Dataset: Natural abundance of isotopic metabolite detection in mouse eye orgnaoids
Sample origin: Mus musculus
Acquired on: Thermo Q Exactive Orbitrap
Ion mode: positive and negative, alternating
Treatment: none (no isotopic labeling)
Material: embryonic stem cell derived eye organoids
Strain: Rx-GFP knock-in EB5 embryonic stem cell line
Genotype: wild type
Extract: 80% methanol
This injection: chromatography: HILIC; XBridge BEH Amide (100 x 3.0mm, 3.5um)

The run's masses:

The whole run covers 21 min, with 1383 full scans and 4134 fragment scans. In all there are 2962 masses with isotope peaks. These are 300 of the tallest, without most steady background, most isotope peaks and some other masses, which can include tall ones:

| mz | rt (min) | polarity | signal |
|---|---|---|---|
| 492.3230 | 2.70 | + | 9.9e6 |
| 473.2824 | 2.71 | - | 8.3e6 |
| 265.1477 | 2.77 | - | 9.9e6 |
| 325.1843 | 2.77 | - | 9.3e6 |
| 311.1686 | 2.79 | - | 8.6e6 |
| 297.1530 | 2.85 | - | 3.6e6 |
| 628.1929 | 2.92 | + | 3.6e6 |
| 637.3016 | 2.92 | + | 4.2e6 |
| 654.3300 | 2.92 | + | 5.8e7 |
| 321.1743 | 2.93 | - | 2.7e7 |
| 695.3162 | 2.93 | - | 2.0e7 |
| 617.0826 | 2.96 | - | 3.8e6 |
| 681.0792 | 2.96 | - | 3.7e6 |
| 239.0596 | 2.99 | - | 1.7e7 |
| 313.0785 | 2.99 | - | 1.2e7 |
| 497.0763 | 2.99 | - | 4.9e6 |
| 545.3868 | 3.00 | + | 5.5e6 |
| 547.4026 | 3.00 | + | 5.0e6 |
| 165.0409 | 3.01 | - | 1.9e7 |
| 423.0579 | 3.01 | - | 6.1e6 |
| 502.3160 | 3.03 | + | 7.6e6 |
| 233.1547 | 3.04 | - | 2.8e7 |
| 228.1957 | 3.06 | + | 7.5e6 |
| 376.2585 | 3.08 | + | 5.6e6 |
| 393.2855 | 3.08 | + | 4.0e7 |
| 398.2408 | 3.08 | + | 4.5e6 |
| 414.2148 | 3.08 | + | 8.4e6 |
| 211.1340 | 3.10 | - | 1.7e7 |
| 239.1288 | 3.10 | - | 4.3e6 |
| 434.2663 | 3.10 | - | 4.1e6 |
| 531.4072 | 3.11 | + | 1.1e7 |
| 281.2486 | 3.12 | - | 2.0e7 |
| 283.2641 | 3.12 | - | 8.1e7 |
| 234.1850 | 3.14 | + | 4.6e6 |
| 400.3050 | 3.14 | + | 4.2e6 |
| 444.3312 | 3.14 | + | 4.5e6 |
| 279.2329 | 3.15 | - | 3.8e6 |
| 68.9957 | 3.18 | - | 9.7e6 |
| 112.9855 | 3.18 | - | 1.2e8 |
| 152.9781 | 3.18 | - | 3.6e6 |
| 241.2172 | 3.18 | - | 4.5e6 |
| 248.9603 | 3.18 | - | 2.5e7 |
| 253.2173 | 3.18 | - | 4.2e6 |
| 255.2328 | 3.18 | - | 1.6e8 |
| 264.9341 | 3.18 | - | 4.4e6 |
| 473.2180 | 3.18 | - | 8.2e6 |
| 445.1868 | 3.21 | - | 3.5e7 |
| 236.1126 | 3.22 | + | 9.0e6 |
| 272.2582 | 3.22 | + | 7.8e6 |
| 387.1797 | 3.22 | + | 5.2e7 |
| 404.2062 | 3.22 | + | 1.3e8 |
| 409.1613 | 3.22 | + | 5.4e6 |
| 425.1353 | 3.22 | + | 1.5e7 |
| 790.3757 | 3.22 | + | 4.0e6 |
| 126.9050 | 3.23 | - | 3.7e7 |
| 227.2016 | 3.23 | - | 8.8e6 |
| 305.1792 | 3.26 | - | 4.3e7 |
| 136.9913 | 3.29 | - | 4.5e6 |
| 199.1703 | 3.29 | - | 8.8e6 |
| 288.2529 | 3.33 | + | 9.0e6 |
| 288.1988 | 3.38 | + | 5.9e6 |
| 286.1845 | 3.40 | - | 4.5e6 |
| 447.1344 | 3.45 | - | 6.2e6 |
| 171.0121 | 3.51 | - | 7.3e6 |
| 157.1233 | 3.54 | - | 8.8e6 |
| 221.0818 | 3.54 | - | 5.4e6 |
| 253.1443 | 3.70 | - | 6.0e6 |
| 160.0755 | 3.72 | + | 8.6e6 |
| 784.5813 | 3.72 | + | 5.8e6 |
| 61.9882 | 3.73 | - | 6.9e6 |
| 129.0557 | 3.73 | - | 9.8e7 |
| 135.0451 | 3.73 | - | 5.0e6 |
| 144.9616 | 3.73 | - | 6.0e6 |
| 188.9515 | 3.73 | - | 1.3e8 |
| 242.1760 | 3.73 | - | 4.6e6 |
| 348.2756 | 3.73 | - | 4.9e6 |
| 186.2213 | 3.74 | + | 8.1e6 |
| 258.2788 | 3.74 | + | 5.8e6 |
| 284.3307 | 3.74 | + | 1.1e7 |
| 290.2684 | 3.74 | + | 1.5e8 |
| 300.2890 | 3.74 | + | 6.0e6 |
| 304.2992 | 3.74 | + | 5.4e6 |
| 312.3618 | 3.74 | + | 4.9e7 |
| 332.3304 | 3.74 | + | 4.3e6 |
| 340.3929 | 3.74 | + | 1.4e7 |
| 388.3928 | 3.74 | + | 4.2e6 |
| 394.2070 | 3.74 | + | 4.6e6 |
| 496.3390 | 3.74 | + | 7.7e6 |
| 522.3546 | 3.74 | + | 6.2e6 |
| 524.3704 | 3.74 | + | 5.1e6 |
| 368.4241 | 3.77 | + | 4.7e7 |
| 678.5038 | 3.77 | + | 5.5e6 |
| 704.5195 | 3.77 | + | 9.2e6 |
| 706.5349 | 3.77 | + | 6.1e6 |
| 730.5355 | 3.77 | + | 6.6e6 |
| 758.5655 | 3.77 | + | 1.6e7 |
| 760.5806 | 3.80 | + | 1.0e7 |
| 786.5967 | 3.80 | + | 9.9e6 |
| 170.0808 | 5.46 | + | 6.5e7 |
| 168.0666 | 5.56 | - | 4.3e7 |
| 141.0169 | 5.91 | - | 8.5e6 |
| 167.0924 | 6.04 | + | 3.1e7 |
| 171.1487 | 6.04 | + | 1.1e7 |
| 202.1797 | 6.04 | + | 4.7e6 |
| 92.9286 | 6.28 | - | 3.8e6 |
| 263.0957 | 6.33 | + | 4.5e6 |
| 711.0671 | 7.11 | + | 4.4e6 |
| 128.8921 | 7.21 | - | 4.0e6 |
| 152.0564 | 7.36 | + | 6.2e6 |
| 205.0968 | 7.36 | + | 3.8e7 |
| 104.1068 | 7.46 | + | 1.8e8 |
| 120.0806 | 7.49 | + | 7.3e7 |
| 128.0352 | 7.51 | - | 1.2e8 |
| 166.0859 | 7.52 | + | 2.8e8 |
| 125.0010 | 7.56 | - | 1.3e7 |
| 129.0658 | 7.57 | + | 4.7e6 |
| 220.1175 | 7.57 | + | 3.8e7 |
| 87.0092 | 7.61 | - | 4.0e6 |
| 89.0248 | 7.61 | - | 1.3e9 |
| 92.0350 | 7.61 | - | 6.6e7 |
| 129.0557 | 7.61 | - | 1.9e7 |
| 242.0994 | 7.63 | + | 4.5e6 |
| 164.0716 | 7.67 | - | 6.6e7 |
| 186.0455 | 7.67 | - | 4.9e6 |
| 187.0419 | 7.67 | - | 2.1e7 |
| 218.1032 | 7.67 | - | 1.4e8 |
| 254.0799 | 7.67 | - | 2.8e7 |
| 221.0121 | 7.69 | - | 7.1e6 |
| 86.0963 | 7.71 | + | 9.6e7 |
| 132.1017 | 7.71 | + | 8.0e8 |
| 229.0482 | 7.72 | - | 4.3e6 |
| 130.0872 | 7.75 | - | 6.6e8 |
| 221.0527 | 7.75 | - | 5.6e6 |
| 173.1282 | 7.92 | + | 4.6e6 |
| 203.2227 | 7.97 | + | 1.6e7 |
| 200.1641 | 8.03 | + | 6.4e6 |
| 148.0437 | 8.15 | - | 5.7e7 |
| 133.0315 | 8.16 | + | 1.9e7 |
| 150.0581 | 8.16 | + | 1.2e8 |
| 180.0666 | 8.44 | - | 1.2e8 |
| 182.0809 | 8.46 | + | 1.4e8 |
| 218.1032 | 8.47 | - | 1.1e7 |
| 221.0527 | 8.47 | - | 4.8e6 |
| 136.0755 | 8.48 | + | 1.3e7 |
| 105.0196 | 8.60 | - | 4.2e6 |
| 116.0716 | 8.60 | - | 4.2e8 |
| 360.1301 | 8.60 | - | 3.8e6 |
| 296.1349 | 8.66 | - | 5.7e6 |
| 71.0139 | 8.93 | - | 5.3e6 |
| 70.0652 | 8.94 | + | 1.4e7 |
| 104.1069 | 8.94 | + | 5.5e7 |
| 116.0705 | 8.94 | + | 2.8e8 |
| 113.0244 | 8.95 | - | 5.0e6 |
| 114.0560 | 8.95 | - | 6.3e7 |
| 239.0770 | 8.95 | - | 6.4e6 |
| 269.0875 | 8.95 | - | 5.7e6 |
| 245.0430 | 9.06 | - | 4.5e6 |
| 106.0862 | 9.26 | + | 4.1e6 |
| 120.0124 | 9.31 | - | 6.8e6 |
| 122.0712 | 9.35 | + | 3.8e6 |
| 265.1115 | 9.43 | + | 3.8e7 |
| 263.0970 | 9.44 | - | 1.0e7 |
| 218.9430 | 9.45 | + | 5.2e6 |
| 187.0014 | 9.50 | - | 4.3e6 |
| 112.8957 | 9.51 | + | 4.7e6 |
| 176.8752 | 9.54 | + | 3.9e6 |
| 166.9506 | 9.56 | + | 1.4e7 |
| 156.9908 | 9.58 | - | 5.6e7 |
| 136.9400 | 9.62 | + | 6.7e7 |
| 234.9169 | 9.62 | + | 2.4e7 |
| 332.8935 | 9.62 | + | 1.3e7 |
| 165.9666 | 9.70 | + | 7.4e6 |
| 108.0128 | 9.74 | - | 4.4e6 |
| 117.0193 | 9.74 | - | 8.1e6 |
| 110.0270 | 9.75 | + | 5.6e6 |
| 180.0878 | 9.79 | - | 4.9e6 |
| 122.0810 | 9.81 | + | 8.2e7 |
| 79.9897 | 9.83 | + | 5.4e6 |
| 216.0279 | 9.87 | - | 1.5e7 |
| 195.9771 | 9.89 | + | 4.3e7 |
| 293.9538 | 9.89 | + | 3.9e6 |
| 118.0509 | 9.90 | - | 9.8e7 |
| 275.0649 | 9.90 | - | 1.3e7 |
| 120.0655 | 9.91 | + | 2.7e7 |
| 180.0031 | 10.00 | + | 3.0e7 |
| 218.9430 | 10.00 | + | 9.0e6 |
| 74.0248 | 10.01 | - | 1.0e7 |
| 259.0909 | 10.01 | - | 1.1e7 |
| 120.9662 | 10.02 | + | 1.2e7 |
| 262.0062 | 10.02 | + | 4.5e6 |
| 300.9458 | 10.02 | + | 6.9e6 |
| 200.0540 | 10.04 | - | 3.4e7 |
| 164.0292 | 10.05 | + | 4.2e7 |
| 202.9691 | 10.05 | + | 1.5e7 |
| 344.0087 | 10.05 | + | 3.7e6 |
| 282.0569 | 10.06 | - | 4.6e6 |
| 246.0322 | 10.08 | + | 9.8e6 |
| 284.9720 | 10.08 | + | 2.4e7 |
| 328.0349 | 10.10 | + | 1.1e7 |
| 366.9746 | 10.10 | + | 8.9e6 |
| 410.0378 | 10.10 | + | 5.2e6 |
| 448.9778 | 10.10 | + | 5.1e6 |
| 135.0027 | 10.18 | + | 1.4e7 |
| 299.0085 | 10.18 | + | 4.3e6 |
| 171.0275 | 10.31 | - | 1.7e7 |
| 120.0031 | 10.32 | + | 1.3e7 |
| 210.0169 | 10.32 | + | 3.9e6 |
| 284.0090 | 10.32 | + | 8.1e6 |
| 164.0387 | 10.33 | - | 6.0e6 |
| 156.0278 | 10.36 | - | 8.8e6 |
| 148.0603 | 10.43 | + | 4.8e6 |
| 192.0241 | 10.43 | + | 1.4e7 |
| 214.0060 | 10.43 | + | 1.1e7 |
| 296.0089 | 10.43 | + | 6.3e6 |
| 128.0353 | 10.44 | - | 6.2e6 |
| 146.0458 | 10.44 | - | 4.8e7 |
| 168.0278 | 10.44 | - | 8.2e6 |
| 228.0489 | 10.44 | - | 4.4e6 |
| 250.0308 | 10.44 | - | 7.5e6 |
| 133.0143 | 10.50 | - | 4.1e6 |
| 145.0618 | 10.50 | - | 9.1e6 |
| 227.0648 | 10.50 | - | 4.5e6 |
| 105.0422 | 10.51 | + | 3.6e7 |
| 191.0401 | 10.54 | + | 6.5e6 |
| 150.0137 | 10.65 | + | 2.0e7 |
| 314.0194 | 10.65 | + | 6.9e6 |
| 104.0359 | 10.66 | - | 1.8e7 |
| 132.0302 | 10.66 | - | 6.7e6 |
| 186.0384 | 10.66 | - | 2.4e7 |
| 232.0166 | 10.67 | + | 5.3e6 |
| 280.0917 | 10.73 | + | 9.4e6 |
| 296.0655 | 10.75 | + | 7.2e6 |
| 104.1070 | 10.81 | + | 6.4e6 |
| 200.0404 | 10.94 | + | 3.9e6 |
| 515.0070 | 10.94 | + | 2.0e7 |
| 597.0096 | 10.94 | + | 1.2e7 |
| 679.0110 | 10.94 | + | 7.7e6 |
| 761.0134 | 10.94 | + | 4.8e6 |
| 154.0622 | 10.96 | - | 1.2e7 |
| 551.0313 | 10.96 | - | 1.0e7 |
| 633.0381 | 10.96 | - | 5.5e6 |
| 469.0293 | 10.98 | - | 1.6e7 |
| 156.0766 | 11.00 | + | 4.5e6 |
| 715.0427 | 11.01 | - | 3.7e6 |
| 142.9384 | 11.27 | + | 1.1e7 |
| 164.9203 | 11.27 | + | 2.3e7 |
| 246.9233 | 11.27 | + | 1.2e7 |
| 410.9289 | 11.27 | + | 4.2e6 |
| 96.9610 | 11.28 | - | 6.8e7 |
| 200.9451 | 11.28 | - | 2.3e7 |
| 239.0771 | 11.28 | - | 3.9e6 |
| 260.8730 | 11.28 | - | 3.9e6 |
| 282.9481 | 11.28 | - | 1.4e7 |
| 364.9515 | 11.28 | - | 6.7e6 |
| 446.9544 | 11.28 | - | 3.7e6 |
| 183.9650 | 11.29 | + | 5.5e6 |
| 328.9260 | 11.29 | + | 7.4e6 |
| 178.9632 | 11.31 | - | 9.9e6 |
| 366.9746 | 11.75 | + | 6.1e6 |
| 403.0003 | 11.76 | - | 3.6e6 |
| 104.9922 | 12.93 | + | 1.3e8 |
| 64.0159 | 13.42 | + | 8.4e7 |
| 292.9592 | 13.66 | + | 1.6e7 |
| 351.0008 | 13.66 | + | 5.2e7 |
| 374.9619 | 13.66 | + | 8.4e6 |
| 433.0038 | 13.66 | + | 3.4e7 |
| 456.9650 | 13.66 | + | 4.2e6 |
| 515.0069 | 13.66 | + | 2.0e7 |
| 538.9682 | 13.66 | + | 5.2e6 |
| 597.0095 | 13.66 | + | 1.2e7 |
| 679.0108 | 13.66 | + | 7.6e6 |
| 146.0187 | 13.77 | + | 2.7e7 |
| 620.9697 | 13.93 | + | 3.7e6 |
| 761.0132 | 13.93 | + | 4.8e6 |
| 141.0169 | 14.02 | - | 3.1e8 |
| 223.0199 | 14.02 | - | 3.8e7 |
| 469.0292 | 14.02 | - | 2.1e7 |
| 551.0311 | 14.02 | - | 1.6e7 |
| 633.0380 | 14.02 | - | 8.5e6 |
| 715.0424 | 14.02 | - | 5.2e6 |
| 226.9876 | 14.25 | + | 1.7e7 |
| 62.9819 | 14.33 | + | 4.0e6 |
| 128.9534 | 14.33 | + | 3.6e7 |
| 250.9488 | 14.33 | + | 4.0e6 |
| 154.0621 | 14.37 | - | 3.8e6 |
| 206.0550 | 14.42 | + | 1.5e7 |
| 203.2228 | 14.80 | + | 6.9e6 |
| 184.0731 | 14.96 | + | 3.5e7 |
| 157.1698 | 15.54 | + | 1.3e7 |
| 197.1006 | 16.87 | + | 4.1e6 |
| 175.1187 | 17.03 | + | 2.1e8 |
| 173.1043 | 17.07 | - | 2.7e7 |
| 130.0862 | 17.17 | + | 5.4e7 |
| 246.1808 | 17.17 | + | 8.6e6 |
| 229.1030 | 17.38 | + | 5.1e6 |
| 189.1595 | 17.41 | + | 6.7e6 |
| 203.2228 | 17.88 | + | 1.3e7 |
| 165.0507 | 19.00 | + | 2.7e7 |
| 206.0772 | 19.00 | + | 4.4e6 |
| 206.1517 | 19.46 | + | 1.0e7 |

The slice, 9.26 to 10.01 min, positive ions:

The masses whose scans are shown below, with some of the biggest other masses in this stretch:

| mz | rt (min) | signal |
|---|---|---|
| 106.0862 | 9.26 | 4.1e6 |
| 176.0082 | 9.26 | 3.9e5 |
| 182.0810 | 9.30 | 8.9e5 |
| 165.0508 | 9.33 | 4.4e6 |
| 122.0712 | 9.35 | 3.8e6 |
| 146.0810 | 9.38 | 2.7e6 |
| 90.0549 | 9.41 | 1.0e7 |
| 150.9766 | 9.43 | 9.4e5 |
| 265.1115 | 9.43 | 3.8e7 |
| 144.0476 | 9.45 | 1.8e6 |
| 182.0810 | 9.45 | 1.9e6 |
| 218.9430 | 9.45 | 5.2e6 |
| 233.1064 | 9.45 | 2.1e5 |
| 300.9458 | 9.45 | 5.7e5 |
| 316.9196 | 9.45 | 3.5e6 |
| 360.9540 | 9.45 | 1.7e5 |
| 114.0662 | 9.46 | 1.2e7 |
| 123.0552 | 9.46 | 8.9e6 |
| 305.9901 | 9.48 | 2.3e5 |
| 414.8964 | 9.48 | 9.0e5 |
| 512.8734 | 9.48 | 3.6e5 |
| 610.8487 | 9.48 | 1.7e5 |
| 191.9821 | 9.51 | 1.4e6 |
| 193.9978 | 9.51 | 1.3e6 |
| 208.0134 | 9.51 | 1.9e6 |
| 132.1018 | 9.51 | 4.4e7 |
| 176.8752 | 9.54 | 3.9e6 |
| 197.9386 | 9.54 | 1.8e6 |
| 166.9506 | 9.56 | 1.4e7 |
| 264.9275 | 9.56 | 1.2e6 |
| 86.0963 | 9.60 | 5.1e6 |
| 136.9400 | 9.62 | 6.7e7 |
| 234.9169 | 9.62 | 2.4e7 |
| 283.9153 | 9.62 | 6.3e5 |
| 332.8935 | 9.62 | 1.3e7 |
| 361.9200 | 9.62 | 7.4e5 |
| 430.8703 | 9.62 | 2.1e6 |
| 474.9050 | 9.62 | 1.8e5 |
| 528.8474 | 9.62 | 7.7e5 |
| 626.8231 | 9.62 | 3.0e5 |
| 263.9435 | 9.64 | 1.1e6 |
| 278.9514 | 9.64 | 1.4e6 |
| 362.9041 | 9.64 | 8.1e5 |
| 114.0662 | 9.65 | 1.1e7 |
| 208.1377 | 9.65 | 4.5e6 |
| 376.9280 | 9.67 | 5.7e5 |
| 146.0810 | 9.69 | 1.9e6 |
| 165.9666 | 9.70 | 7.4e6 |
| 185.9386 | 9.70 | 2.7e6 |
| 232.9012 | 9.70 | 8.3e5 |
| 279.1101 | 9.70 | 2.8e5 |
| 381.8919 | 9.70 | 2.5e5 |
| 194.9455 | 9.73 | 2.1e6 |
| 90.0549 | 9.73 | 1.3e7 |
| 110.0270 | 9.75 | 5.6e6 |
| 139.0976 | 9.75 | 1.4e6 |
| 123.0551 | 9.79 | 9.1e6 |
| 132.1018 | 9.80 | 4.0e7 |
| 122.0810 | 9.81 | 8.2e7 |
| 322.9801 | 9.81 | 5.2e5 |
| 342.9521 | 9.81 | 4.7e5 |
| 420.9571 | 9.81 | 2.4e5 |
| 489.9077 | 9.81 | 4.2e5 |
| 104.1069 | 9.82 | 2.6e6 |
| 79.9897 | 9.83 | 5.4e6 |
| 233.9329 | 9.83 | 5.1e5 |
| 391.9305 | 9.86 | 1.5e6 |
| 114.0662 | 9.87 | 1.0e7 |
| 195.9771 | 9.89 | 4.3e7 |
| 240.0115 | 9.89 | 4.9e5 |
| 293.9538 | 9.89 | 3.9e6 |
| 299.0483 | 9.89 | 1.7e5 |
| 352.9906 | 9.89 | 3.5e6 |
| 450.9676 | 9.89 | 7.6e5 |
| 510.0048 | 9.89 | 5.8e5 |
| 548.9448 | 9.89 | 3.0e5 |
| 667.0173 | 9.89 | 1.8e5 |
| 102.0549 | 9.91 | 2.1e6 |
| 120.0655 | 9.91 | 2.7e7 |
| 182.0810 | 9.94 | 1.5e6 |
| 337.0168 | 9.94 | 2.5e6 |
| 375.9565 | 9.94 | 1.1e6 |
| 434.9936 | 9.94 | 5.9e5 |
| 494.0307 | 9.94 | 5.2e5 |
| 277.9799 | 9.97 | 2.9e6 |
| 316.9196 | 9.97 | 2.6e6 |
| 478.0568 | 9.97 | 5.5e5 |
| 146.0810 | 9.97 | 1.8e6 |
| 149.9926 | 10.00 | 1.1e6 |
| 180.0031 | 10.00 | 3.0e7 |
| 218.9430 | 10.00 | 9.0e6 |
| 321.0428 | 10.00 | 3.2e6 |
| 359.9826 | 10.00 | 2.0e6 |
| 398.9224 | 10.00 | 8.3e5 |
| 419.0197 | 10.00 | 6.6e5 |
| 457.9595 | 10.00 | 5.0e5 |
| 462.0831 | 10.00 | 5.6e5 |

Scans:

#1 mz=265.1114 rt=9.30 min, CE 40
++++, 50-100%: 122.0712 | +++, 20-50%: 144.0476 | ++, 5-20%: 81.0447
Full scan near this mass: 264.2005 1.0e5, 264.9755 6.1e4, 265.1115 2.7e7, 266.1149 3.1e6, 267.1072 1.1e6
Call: Composition C12H17N4OS+; not identified further. (p = 1.00). Class: Diazines.
Fragment ions: 81.0447 = C4H5N2+; 122.0712 = C6H8N3+; 144.0476 = C6H10NOS+

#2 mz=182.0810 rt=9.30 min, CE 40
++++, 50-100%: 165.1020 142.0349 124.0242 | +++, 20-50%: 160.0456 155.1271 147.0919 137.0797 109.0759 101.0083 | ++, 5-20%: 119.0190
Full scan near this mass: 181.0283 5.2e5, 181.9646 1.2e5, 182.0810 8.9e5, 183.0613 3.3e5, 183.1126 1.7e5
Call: Composition C9H12NO3+; not identified further. This scan alone may not settle the call. Some main peaks are unassigned, so the spectrum may be mixed.

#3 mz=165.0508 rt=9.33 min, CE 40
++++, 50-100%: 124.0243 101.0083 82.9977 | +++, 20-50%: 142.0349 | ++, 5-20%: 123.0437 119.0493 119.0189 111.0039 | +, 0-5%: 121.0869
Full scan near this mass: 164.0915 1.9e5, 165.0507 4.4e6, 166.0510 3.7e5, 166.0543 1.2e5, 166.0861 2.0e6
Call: Probably not a sample metabolite as such: magnesium adduct ion, MgC6H9N2O2+. (p = 0.87)

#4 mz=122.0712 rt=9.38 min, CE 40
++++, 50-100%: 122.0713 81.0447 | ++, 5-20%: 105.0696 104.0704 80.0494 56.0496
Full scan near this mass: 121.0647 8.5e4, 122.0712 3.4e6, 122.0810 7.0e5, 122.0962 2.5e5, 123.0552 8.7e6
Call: Elutes with scan 1, which has this ion among its fragments, so it may be a piece broken off in the ion source. Going by this scan only: Composition C6H8N3+; not identified further. (p = 0.93).
Fragment ions: 56.0496 = C3H6N+; 80.0494 = C5H6N+; 81.0447 = C4H5N2+; 122.0713 = precursor

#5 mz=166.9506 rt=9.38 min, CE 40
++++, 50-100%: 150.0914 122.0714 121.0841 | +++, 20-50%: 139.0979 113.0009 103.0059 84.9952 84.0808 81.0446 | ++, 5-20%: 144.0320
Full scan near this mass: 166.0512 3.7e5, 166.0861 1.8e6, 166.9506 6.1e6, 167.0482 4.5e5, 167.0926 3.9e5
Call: No annotation.

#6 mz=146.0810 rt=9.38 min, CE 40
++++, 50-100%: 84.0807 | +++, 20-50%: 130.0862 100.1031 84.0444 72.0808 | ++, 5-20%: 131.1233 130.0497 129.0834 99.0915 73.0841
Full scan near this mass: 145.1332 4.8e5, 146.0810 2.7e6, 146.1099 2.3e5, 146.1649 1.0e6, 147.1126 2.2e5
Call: Likely formula C6H11NO3 ([M+H]+, ion C6H12NO3+). (p = 0.84).
Fragment ions: 72.0808 = C4H10N+; 84.0444 = C4H6NO+; 84.0807 = C5H10N+; 130.0497 = C5H8NO3+

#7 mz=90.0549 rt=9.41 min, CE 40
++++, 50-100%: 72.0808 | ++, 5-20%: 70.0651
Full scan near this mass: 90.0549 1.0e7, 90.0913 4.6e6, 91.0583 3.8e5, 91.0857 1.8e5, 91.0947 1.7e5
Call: Composition C3H8NO2+; not identified further. Some main peaks are unassigned, so the spectrum may be mixed.

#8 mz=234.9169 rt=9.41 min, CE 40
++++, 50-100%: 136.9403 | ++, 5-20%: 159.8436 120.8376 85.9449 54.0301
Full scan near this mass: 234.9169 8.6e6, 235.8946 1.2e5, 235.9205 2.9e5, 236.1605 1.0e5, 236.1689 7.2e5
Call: Likely inorganic or metal-containing ion. (p = 0.65)

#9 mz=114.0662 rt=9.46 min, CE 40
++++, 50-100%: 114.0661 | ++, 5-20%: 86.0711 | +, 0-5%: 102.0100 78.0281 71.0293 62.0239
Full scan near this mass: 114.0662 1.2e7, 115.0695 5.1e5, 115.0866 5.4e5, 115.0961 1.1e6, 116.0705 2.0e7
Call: Likely formula C4H7N3O ([M+H]+, ion C4H8N3O+). (p = 0.77).
Fragment ions: 86.0711 = C3H8N3+; 114.0661 = precursor
Possible structures for C4H7N3O [M+H]+ (probability): Creatinine, CN1CC(=O)NC1=N: 0.18; something else: 0.82

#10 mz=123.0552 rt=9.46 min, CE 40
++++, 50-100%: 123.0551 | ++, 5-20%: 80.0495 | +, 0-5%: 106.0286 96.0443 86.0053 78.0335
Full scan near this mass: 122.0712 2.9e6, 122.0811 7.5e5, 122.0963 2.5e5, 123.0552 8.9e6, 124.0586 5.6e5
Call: Tentatively Nicotinamide, NC(=O)c1cccnc1 (C6H6N2O, [M+H]+). (p = 0.61). Class: Pyridines and derivatives.
Fragment ions: 78.0335 = C5H4N+; 80.0495 = C5H6N+; 96.0443 = C5H6NO+; 106.0286 = C6H4NO+; 123.0551 = precursor
Possible structures for C6H6N2O [M+H]+ (probability): Nicotinamide, NC(=O)c1cccnc1: 0.61; something else: 0.39

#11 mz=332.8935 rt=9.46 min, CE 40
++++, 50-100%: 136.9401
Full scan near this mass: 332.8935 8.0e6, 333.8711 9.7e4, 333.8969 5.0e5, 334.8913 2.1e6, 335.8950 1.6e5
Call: Likely inorganic or metal-containing ion. (p = 0.65)

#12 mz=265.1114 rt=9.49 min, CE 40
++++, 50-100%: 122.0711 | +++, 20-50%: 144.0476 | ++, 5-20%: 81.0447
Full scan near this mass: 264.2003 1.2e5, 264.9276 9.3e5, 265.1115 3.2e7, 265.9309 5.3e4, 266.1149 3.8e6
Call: Composition C12H17N4OS+; not identified further. (p = 1.00). Class: Diazines.
Fragment ions: 81.0447 = C4H5N2+; 122.0711 = C6H8N3+; 144.0476 = C6H10NOS+

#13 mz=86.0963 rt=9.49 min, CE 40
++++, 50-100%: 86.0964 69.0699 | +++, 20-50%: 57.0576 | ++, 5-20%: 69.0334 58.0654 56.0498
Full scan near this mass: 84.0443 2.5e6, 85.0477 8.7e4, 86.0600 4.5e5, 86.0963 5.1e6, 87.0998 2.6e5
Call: Composition C5H12N+; not identified further. Possibly formed in the source. (p = 1.00).
Fragment ions: 56.0498 = C3H6N+; 58.0654 = C3H8N+; 69.0699 = C5H9+; 86.0964 = precursor

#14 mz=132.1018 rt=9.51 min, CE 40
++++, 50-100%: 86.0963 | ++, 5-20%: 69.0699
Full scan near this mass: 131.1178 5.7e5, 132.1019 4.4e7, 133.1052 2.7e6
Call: [M+H]+ of C6H13NO2; a weak lead is Isoleucine, CCC(C)C(N)C(=O)O or something close to it. (p = 0.53). Class: Carboxylic acids and derivatives.
Fragment ions: 69.0699 = C5H9+; 86.0963 = C5H12N+

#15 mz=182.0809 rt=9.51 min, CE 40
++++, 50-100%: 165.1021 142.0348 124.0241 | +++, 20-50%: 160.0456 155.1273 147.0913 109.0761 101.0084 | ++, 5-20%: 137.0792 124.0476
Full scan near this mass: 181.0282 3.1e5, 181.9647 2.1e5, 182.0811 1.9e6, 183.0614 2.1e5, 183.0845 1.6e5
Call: By mass alone: 147.0913 C9H11N2+, 109.0761 C6H9N2+.

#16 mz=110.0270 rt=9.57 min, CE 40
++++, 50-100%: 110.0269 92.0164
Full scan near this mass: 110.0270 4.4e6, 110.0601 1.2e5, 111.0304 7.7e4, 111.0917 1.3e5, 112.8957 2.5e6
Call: [M+H]+ of C2H7NO2S; probably Hypotaurine, NCCS(=O)O or a near isomer. (p = 0.84).
Fragment ions: 92.0164 = C2H6NOS+; 110.0269 = precursor
Possible structures for C2H7NO2S [M+H]+ (probability): Hypotaurine, NCCS(=O)O: 0.49; C=S(=O)(O)NC: 0.05; something else: 0.46

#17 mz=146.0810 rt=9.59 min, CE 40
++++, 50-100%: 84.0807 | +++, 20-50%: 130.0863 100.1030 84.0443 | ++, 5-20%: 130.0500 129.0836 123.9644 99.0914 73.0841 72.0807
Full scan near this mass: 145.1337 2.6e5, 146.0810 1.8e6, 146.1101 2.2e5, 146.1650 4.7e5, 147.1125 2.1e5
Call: Likely formula C6H11NO3 ([M+H]+, ion C6H12NO3+). (p = 0.84).
Fragment ions: 72.0807 = C4H10N+; 84.0443 = C4H6NO+; 84.0807 = C5H10N+; 130.0500 = C5H8NO3+

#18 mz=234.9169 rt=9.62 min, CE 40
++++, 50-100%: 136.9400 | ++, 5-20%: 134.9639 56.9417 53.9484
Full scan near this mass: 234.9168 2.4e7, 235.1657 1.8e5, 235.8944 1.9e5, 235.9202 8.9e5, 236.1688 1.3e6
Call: Likely inorganic or metal-containing ion. (p = 0.65)

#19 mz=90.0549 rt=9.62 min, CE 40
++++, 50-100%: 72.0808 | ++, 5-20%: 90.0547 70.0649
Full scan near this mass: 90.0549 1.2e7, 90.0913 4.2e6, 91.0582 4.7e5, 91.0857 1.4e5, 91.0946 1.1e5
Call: Composition C3H8NO2+; not identified further. Some main peaks are unassigned, so the spectrum may be mixed.

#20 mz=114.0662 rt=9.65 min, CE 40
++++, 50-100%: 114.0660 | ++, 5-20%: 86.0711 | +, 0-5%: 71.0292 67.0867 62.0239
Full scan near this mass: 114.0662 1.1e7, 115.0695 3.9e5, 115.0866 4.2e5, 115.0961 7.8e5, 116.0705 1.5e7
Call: Likely formula C4H7N3O ([M+H]+, ion C4H8N3O+). (p = 0.98).
Fragment ions: 86.0711 = C3H8N3+; 114.0660 = precursor

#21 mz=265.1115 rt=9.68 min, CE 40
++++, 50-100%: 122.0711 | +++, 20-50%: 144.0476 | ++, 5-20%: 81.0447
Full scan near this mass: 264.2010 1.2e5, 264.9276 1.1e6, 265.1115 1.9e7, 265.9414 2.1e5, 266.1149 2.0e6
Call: Composition C12H17N4OS+; not identified further. (p = 1.00). Class: Diazines.
Fragment ions: 81.0447 = C4H5N2+; 122.0711 = C6H8N3+; 144.0476 = C6H10NOS+

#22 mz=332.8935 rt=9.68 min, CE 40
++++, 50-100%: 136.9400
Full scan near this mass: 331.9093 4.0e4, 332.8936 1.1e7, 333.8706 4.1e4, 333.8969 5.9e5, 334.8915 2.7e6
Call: Likely inorganic or metal-containing ion. (p = 0.65)

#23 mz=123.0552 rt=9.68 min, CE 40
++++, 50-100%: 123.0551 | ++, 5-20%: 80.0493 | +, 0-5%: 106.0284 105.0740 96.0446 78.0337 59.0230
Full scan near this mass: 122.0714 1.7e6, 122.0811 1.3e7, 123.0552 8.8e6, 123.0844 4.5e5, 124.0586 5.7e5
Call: [M+H]+ of C6H6N2O: Nicotinamide, NC(=O)c1cccnc1. (p = 0.91). Class: Pyridines and derivatives.
Fragment ions: 78.0337 = C5H4N+; 80.0493 = C5H6N+; 96.0446 = C5H6NO+; 106.0284 = C6H4NO+; 123.0551 = precursor
Possible structures for C6H6N2O [M+H]+ (probability): Nicotinamide, NC(=O)c1cccnc1: 0.91; something else: 0.09

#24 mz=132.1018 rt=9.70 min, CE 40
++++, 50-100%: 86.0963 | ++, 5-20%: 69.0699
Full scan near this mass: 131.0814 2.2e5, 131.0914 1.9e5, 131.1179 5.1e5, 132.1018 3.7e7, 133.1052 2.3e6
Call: [M+H]+ of C6H13NO2; a weak lead is Isoleucine, CCC(C)C(N)C(=O)O or something close to it. (p = 0.53). Class: Carboxylic acids and derivatives.
Fragment ions: 69.0699 = C5H9+; 86.0963 = C5H12N+

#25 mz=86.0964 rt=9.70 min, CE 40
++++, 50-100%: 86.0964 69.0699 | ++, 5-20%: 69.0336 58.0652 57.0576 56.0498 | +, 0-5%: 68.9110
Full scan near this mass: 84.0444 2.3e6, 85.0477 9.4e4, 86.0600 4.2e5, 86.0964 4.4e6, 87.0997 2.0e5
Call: Composition C5H12N+; not identified further. Possibly formed in the source. (p = 1.00).
Fragment ions: 56.0498 = C3H6N+; 58.0652 = C3H8N+; 69.0699 = C5H9+; 86.0964 = precursor

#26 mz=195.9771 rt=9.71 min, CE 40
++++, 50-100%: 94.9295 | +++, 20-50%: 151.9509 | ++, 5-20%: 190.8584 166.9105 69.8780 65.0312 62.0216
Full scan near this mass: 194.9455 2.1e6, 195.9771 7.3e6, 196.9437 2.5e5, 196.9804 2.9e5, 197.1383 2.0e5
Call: Likely inorganic or metal-containing ion. (p = 0.65)

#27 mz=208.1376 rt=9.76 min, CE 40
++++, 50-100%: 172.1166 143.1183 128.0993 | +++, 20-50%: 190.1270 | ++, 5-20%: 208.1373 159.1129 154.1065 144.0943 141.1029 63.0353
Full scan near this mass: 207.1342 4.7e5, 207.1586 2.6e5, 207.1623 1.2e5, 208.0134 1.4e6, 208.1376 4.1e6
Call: Neutral losses: H2O to 190.1270, 2 H2O to 172.1166, 3 H2O to 154.1065.

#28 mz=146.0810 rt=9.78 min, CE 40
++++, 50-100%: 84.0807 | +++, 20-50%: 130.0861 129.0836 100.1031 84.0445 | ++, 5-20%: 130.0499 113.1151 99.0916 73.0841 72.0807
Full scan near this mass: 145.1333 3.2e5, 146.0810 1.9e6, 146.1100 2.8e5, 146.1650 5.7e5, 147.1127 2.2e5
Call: Likely formula C6H11NO3 ([M+H]+, ion C6H12NO3+). (p = 0.84).
Fragment ions: 72.0807 = C4H10N+; 84.0445 = C4H6NO+; 84.0807 = C5H10N+; 130.0499 = C5H8NO3+

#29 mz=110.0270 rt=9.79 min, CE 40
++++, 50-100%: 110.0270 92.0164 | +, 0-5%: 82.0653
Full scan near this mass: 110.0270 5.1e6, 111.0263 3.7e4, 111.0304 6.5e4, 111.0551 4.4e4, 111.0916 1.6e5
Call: Best ion formula, uncertain: C2H8NO2S+. (p = 0.73).
Fragment ions: 92.0164 = C2H6NOS+; 110.0270 = precursor
Possible structures for C2H7NO2S [M+H]+ (probability): Hypotaurine, NCCS(=O)O: 0.15; something else: 0.85

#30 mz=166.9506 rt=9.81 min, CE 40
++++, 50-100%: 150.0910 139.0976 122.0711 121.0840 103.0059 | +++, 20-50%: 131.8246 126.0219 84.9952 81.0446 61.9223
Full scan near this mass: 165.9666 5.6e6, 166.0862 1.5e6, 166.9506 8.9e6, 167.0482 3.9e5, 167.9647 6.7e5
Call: Unassigned.

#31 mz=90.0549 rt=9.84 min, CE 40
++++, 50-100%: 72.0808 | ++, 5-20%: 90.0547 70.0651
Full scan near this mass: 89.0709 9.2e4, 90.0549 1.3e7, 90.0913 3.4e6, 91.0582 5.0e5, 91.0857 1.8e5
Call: Best ion formula, uncertain: C3H8NO2+. Some main peaks are unassigned, so the spectrum may be mixed.

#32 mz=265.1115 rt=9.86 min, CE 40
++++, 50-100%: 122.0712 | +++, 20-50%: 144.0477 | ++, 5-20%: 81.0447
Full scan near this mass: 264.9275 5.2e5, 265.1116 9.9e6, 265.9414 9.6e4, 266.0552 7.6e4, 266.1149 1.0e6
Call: Composition C12H17N4OS+; not identified further. (p = 1.00). Class: Diazines.
Fragment ions: 81.0447 = C4H5N2+; 122.0712 = C6H8N3+; 144.0477 = C6H10NOS+

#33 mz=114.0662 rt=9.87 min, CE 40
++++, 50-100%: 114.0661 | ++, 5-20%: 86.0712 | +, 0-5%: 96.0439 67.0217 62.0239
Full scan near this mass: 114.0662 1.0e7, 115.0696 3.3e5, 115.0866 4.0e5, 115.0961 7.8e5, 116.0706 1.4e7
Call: Likely formula C4H7N3O ([M+H]+, ion C4H8N3O+). (p = 0.79).
Fragment ions: 86.0712 = C3H8N3+; 114.0661 = precursor
Possible structures for C4H7N3O [M+H]+ (probability): Creatinine, CN1CC(=O)NC1=N: 0.12; something else: 0.88

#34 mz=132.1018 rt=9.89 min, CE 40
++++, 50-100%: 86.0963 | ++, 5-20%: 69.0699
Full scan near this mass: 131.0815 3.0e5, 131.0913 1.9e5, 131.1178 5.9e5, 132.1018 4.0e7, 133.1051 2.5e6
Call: [M+H]+ of C6H13NO2; a weak lead is Isoleucine, CCC(C)C(N)C(=O)O or something close to it. (p = 0.53). Class: Carboxylic acids and derivatives.
Fragment ions: 69.0699 = C5H9+; 86.0963 = C5H12N+

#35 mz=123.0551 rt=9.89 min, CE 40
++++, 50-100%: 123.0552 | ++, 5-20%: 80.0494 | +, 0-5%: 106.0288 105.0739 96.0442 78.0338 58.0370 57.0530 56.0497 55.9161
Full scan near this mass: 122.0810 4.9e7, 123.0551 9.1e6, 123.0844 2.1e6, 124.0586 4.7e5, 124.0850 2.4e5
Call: [M+H]+ of C6H6N2O, probably Nicotinamide, NC(=O)c1cccnc1. (p = 0.90). Class: Pyridines and derivatives.
Fragment ions: 56.0497 = C3H6N+; 78.0338 = C5H4N+; 80.0494 = C5H6N+; 96.0442 = C5H6NO+; 106.0288 = C6H4NO+; 123.0552 = precursor
Possible structures for C6H6N2O [M+H]+ (probability): Nicotinamide, NC(=O)c1cccnc1: 0.90; something else: 0.10

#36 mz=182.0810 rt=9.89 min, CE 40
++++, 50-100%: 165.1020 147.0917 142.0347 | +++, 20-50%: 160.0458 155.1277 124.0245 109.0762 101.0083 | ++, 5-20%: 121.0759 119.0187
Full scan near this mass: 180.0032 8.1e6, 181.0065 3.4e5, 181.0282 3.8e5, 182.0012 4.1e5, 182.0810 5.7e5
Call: By mass alone: 147.0917 C9H11N2+, 121.0759 C7H9N2+, 109.0762 C6H9N2+. The spectrum may be mixed.

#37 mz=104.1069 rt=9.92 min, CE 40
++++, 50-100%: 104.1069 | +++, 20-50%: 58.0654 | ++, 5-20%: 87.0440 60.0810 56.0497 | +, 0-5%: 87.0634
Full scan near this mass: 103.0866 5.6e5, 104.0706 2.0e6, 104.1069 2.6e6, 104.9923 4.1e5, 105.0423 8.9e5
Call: Composition C5H14NO+; not identified further. (p = 1.00). Class: Organonitrogen compounds.
Fragment ions: 56.0497 = C3H6N+; 58.0654 = C3H8N+; 60.0810 = C3H10N+; 104.1069 = precursor

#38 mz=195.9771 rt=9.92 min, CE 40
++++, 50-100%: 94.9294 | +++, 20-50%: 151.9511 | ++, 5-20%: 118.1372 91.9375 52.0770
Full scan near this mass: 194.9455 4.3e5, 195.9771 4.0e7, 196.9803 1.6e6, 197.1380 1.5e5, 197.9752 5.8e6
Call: Likely inorganic or metal-containing ion. (p = 0.65)

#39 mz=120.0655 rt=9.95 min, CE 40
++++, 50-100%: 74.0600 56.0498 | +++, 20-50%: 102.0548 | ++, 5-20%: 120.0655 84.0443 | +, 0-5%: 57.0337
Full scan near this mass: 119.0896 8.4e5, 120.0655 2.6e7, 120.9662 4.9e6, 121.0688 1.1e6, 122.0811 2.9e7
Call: Likely formula C4H9NO3 ([M+H]+, ion C4H10NO3+). (p = 1.00). Class: Carboxylic acids and derivatives.
Fragment ions: 56.0498 = C3H6N+; 57.0337 = C3H5O+; 74.0600 = C3H8NO+; 84.0443 = C4H6NO+; 102.0548 = C4H8NO2+; 120.0655 = precursor
Possible structures for C4H9NO3 [M+H]+ (probability): threonine, CC(O)C(N)C(=O)O: 0.16; something else: 0.84

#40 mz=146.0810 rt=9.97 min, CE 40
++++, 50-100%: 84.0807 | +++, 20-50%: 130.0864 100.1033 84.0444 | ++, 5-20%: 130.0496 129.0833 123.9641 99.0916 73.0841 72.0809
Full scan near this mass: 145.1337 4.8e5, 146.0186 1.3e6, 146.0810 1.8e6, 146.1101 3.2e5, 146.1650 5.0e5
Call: Likely formula C6H11NO3 ([M+H]+, ion C6H12NO3+). (p = 0.84) The spectrum may be mixed.
Fragment ions: 72.0809 = C4H10N+; 84.0444 = C4H6NO+; 84.0807 = C5H10N+; 130.0496 = C5H8NO3+

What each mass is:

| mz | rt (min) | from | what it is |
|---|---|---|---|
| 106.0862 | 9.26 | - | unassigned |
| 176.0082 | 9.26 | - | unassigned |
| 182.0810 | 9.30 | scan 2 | probably C9H12NO3+ (the spectrum may be mixed) |
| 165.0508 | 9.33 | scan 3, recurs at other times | probably a magnesium adduct ion (perhaps background, or a peak's tail) |
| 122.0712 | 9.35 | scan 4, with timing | C6H8N3+, probably an in-source fragment of the molecule that gives 265.1115 (C12H17N4OS+) |
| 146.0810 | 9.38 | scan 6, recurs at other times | probably C6H11NO3 [M+H]+ (perhaps background, or a peak's tail) |
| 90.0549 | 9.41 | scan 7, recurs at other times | probably C3H8NO2+ (the spectrum may be mixed) (perhaps background, or a peak's tail) |
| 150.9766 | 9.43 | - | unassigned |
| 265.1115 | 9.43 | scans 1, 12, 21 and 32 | C12H17N4OS+ |
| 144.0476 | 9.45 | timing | probably an in-source fragment of the molecule that gives 265.1115 (C12H17N4OS+) |
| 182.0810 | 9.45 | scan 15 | unassigned |
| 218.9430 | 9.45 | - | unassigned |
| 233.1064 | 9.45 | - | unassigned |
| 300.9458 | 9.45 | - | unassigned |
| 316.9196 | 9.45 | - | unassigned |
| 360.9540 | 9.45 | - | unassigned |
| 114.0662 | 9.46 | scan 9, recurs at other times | probably C4H7N3O [M+H]+ (perhaps background, or a peak's tail) |
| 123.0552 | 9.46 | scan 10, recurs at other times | tentatively Nicotinamide, C6H6N2O [M+H]+ (perhaps background, or a peak's tail) |
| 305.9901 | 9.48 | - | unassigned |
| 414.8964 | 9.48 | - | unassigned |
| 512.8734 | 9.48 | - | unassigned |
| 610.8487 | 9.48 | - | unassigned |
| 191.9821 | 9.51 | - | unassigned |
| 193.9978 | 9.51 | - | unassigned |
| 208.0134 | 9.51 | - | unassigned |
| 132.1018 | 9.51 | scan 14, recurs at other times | tentatively Isoleucine or an isomer, C6H13NO2 [M+H]+ (perhaps background, or a peak's tail) |
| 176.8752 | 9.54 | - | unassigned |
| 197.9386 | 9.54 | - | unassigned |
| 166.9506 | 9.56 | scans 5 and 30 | unassigned |
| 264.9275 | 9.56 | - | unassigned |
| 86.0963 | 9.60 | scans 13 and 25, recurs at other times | C5H12N+ (perhaps background, or a peak's tail) |
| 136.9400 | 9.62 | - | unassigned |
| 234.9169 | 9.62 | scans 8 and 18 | probably an inorganic or metal-containing ion |
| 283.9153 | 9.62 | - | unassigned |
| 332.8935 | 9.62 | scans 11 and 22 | probably an inorganic or metal-containing ion |
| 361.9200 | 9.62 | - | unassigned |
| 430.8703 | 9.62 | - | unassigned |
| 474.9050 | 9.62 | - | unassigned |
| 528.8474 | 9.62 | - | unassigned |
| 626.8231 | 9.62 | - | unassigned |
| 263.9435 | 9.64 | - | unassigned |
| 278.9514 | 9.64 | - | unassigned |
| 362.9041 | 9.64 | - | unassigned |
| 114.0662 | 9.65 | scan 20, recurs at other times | probably C4H7N3O [M+H]+ (perhaps background, or a peak's tail) |
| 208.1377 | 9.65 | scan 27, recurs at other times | unassigned (perhaps background, or a peak's tail) |
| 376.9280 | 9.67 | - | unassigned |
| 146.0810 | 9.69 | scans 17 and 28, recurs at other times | probably C6H11NO3 [M+H]+ (perhaps background, or a peak's tail) |
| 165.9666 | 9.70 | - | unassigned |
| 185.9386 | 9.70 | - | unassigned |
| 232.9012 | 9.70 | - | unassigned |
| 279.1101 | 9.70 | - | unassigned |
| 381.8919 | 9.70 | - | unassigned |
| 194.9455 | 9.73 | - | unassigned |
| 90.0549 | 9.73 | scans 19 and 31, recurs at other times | probably C3H8NO2+ (the spectrum may be mixed) (perhaps background, or a peak's tail) |
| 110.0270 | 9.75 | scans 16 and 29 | likely Hypotaurine or an isomer, C2H7NO2S [M+H]+ |
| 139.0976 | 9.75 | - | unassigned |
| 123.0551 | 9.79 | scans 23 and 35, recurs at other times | Nicotinamide, C6H6N2O [M+H]+ (perhaps background, or a peak's tail) |
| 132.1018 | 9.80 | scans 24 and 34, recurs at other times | tentatively Isoleucine or an isomer, C6H13NO2 [M+H]+ (perhaps background, or a peak's tail) |
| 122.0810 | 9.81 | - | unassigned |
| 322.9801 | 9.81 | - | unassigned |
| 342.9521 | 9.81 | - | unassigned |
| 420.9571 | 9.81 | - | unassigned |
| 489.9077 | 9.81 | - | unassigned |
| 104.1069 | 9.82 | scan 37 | C5H14NO+ |
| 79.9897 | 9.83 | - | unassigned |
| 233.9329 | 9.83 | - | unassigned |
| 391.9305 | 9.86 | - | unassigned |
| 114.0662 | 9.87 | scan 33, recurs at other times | probably C4H7N3O [M+H]+ (perhaps background, or a peak's tail) |
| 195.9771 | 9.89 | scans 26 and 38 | probably an inorganic or metal-containing ion |
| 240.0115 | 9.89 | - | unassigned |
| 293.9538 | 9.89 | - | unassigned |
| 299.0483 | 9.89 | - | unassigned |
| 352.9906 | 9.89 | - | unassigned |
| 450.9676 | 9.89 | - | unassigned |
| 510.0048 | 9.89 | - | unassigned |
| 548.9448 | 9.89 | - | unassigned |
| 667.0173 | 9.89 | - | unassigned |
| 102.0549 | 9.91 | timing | probably [M+H-H2O]+ of the molecule that gives 120.0655 (C4H9NO3) |
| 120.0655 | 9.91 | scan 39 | probably C4H9NO3 [M+H]+ |
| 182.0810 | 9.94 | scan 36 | unassigned |
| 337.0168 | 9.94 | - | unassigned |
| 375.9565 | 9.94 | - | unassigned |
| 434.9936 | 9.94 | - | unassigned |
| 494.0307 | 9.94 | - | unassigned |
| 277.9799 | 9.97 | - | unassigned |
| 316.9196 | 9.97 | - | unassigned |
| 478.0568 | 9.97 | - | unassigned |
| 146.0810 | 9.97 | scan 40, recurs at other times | probably C6H11NO3 [M+H]+ (the spectrum may be mixed) (perhaps background, or a peak's tail) |
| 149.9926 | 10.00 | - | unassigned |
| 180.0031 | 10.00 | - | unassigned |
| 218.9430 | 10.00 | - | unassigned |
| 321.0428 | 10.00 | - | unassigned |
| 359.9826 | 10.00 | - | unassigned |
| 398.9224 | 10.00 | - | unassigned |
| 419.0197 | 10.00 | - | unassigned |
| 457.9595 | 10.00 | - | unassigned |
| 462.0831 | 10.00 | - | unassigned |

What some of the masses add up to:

- At 9.91 min, 2 masses probably come from one molecule, C4H9NO3: 120.0655 [M+H]+ and 102.0549 [M+H-H2O]+.